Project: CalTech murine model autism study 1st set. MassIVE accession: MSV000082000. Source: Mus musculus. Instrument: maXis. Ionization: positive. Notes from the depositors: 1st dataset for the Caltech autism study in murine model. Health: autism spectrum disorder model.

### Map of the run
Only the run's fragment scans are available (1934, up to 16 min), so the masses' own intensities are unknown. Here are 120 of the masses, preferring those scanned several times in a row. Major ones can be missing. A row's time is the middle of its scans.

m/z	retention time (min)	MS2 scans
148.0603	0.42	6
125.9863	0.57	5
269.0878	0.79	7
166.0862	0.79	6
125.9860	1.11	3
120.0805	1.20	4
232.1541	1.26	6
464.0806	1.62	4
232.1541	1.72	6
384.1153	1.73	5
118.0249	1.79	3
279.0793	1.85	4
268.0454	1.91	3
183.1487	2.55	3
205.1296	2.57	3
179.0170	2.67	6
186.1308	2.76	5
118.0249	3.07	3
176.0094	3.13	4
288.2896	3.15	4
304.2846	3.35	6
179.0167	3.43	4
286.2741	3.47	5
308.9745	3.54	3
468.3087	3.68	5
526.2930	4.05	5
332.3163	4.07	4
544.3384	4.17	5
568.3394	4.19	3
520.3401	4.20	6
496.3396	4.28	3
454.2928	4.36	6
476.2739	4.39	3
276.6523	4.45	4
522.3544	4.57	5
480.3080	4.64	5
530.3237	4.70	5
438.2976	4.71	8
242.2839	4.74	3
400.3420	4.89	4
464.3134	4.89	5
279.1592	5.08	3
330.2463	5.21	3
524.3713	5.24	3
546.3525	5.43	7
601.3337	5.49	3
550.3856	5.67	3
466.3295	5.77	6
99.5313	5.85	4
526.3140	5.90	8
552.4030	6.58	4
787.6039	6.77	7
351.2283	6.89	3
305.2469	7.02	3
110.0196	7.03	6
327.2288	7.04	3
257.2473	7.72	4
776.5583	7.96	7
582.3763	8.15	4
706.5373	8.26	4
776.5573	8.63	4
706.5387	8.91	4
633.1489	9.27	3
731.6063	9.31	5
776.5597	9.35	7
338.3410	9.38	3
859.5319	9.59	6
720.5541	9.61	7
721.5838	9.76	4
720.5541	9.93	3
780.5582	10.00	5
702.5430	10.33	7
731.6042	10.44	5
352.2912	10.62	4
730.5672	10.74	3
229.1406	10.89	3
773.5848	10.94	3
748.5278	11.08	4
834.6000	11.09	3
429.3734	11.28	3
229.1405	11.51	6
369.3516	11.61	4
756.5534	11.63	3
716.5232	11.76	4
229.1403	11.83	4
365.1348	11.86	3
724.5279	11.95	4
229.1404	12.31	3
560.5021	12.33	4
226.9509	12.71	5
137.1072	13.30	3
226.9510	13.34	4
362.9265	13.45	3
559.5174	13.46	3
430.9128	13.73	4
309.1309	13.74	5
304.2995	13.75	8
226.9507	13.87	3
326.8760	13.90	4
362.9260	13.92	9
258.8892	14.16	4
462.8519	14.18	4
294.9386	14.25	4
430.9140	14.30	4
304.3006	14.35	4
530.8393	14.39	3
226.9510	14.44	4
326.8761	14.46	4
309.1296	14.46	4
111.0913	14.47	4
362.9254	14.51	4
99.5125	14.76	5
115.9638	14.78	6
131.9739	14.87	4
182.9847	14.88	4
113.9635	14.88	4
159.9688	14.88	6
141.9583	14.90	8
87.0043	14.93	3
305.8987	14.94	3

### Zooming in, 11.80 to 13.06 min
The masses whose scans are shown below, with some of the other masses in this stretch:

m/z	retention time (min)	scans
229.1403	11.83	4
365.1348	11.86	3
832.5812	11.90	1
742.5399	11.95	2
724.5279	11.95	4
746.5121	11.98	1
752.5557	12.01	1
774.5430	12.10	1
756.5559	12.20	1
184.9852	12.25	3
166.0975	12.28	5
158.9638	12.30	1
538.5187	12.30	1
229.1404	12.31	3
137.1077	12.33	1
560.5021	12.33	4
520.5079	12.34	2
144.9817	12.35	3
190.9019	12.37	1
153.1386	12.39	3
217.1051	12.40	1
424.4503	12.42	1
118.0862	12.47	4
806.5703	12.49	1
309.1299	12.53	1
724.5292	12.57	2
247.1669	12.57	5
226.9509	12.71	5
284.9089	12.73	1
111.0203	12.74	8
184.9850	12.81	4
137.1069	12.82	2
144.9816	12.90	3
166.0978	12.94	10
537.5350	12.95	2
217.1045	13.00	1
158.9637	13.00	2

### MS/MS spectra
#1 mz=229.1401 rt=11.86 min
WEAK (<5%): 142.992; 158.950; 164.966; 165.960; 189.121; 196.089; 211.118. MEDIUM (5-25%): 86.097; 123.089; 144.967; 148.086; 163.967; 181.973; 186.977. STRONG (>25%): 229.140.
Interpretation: Small ions: 148.086 C8H10N3+.

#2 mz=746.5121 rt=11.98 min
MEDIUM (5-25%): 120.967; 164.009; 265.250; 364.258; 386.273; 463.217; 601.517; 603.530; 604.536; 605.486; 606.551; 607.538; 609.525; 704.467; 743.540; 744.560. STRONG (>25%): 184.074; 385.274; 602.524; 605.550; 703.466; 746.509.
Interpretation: Best ion formula, uncertain: C41H74NNaO7P+. Estimated probability 0.59.
Assigned peaks:
  746.509 C41H74NNaO7P+ (precursor)
  703.466 C39H69NaO7P+ (loss of C2H5N)
  607.538 C40H72NaO2+ (loss of CH2NO5P)
  385.274 C25H37O3+
  265.250 C16H34NaO+
  164.009 C2H8NNaO4P+
  120.967 C2H2O4P+

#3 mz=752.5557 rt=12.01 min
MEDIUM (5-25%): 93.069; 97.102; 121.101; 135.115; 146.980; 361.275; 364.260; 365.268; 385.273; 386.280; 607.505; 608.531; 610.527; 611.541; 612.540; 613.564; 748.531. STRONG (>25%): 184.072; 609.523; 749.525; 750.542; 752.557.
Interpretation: Best ion formula, uncertain: C43H79NO7P+. Estimated probability 0.75.
Assigned peaks:
  752.557 C43H79NO7P+ (precursor)
  611.541 C41H71O3+ (loss of C2H8NO4P)
  386.280 C21H41NO3P+
  385.273 C25H37O3+
  365.268 C22H37O4+
  364.260 C18H39NO4P+
  361.275 C23H37O3+
  184.072 C5H15NO4P+
  121.101 C9H13+
  93.069 C7H9+

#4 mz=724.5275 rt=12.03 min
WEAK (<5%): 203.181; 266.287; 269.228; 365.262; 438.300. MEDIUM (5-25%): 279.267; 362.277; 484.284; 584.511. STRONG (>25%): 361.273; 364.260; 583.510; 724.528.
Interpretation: Likely formula C41H74NO7P ([M+H]+, ion C41H75NO7P+). This scan alone may not settle the call. Estimated probability 0.92.
Assigned peaks:
  724.528 C41H75NO7P+ (precursor)
  583.510 C39H67O3+ (loss of C2H8NO4P)
  484.284 C25H43NO6P+
  364.260 C18H39NO4P+
  361.273 C23H37O3+
  279.267 C19H35O+

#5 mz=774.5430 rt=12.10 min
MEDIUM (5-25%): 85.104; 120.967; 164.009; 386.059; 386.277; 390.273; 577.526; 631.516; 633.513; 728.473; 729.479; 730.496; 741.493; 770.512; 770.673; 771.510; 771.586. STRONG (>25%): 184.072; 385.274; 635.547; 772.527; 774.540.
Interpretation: Best ion formula, uncertain: C45H77NO7P+.

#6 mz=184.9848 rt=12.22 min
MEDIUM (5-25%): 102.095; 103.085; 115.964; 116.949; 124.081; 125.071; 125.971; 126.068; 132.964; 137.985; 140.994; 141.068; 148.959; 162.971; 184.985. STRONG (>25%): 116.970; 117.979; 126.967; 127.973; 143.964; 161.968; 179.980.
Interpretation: Reads as inorganic or metal-containing ion. Estimated probability 0.80.

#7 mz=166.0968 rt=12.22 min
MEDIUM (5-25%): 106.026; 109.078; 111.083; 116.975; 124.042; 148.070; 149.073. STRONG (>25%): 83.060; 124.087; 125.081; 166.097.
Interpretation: Likely formula C8H11N3O ([M+H]+, ion C8H12N3O+). This scan alone may not settle the call. Estimated probability 0.89.
Assigned peaks:
  166.097 C8H12N3O+ (precursor)
  124.087 C6H10N3+ (loss of C2H2O)
  83.060 C4H7N2+ (loss of C4H5NO)

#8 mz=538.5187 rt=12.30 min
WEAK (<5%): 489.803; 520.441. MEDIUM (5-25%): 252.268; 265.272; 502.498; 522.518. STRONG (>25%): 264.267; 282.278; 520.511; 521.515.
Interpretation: The fragments point to ceramide: Cer 18:1;O2/16:0, C34H67NO3, [M+H]+.
Assigned peaks:
  502.498 C34H64NO+ (loss of 2 H2O)
  282.278 C18H36NO+
  264.267 C18H34N+
  252.268 C17H34N+

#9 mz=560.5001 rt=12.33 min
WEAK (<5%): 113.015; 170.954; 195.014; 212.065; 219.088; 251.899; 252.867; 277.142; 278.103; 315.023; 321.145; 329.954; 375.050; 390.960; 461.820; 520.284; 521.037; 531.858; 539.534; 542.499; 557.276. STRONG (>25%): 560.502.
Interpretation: Comes out with scan 8, and the two masses fit one molecule, C34H67NO3, as [M+H]+ there and [M+Na]+ here. The ion is then C34H67NNaO3+.

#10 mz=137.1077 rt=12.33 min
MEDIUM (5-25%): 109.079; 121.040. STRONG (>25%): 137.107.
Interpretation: Best ion formula, uncertain: C8H13N2+. This scan alone may not settle the call.

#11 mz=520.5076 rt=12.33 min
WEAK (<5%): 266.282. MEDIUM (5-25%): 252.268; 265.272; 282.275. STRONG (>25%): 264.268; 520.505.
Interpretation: Elutes with scan 8, and the two masses fit one molecule, C34H67NO3, as [M+H]+ there and [M+H-H2O]+ here. So this ion is probably C34H66NO2+.
Assigned peaks:
  520.505 C34H66NO2+ (precursor)
  264.268 C18H34N+
  252.268 C17H34N+

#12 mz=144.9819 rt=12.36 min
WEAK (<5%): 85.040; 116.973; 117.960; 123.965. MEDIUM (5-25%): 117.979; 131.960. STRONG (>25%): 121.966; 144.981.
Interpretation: Reads as inorganic or metal-containing ion. Estimated probability 0.80.

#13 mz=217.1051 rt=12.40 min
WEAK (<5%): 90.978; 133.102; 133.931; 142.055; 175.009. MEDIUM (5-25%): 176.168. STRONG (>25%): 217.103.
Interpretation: Reads as inorganic or metal-containing ion. This scan alone may not settle the call. Estimated probability 0.77.

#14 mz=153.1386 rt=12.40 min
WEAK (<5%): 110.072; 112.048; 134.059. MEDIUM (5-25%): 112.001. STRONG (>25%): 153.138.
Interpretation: Ion formula C9H17N2+; adduct and structure open. This scan alone may not settle the call.

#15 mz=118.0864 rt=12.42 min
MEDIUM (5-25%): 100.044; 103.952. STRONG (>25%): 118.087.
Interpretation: Best ion formula, uncertain: C5H12NO2+. This scan alone may not settle the call.

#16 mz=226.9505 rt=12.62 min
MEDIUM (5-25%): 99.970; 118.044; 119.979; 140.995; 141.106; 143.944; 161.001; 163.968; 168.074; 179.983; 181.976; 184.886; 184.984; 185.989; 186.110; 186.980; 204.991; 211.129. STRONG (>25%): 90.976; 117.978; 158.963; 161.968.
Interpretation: Reads as salt cluster ion. Estimated probability 0.80.

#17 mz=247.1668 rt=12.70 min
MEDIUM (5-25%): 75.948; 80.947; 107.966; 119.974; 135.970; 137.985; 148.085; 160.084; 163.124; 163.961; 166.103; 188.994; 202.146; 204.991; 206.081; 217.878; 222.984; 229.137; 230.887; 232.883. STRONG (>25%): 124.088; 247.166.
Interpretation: Best ion formula, uncertain: C12H19N6+. This scan alone may not settle the call.

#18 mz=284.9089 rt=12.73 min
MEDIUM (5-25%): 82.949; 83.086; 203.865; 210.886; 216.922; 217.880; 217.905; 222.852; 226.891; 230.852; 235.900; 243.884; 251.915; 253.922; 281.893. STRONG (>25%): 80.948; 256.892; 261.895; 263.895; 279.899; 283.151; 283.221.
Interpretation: Reads as inorganic or metal-containing ion. Estimated probability 0.65.

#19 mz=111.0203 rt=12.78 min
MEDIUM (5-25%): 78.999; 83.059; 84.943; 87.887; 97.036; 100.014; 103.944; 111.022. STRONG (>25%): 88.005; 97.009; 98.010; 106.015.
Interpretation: Best ion formula, uncertain: C2H8O3P+. This scan alone may not settle the call. Much of the strong signal is not assigned to this ion.

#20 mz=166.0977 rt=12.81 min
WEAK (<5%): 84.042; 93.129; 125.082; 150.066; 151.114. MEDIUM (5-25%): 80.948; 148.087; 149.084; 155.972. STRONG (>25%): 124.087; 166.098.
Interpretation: Likely formula C8H11N3O ([M+H]+, ion C8H12N3O+). This scan alone may not settle the call. Estimated probability 0.87.
Possible structures for C8H11N3O [M+H]+ (probability):
  6% N-(2,5-dimethylpyrimidin-4-yl)acetamide, CC(=O)Nc1nc(C)ncc1C (in silico)
  5% CC(=O)Nc1cnc(C)nc1C (in silico)
  3% 1-(4,6-dimethyl-1,3,5-triazin-2-yl)propan-2-one, CC(=O)Cc1nc(C)nc(C)n1
  86% something else
Assigned peaks:
  166.098 C8H12N3O+ (precursor)
  150.066 C7H8N3O+ (loss of CH4)
  148.087 C8H10N3+ (loss of H2O)
  124.087 C6H10N3+ (loss of C2H2O)

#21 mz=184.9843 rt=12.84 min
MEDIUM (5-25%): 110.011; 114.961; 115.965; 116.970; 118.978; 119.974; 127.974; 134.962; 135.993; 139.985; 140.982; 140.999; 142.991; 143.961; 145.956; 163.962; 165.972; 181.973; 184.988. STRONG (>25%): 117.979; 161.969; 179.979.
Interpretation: Reads as inorganic or metal-containing ion. Estimated probability 0.80.

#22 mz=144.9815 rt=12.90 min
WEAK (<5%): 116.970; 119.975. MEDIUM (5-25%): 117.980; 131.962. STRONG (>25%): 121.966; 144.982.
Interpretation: Reads as inorganic or metal-containing ion. Estimated probability 0.80.

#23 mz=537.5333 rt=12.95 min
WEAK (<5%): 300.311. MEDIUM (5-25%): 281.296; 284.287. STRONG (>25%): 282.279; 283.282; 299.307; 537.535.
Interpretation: Likely formula C34H68N2O2 ([M+H]+, ion C34H69N2O2+). This scan alone may not settle the call. Estimated probability 0.75.
Possible structures for C34H68N2O2 [M+H]+ (probability):
  27% N-[2-(hexadecanoylamino)ethyl]hexadecanamide, CCCCCCCCCCCCCCCC(=O)NCCNC(=O)CCCCCCCCCCCCCCC
  3% 2-hexyl-N-[2-(2-hexyldecanoylamino)ethyl]decanamide, CCCCCCCCC(CCCCCC)C(=O)NCCNC(=O)C(CCCCCC)CCCCCCCC
  70% something else
Assigned peaks:
  537.535 C34H69N2O2+ (precursor)
  299.307 C18H39N2O+
  282.279 C18H36NO+

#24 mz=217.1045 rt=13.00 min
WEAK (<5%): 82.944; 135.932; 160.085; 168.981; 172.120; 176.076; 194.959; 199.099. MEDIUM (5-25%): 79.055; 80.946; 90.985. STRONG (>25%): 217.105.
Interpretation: Reads as inorganic or metal-containing ion. This scan alone may not settle the call. Estimated probability 0.78.

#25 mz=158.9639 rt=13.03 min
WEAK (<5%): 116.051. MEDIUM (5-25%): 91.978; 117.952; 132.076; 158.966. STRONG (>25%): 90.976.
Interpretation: Reads as salt cluster ion. Estimated probability 0.80.

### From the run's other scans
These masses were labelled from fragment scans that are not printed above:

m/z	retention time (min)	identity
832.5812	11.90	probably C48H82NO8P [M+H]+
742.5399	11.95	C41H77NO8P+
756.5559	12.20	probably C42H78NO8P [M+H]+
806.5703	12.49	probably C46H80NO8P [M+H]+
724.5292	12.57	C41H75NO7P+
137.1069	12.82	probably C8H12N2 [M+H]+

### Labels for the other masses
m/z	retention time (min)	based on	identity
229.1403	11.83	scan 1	no label
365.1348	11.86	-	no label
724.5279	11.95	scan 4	probably C41H74NO7P [M+H]+
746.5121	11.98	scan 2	tentatively C41H74NNaO7P+
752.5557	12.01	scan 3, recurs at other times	tentatively C43H79NO7P+ (perhaps background, or a peak's tail)
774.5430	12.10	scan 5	tentatively C45H77NO7P+
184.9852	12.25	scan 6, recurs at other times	probably an inorganic or metal-containing ion (perhaps background, or a peak's tail)
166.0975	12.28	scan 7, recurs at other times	probably C8H11N3O [M+H]+ (perhaps background, or a peak's tail)
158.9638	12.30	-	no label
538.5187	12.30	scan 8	Cer 18:1;O2/16:0, C34H67NO3 [M+H]+
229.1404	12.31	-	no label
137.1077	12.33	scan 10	tentatively C8H13N2+
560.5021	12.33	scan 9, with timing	probably [M+Na]+ of the molecule that gives 538.5187 (Cer 18:1;O2/16:0)
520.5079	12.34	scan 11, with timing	probably [M+H-H2O]+ of the molecule that gives 538.5187 (Cer 18:1;O2/16:0)
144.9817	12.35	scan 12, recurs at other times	probably an inorganic or metal-containing ion (perhaps background, or a peak's tail)
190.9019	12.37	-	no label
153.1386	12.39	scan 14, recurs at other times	probably C9H17N2+ (perhaps background, or a peak's tail)
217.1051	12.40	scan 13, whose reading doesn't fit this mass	no label
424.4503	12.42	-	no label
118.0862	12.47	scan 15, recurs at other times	tentatively C5H12NO2+ (perhaps background, or a peak's tail)
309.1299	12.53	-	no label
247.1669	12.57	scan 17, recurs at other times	tentatively C12H19N6+ (perhaps background, or a peak's tail)
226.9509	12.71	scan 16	probably a salt cluster ion
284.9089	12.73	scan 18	probably an inorganic or metal-containing ion
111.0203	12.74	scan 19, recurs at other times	tentatively C2H8O3P+ (the spectrum may be mixed) (perhaps background, or a peak's tail)
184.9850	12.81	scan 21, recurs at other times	probably an inorganic or metal-containing ion (perhaps background, or a peak's tail)
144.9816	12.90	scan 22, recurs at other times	probably an inorganic or metal-containing ion (perhaps background, or a peak's tail)
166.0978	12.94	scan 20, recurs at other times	probably C8H11N3O [M+H]+ (perhaps background, or a peak's tail)
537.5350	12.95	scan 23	probably C34H68N2O2 [M+H]+
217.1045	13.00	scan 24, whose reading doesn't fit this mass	no label
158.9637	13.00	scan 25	probably a salt cluster ion

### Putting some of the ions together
- At 12.30 min, 3 masses probably come from one molecule, Cer 18:1;O2/16:0 (C34H67NO3): 538.5187 [M+H]+, 560.5021 [M+Na]+ and 520.5079 [M+H-H2O]+.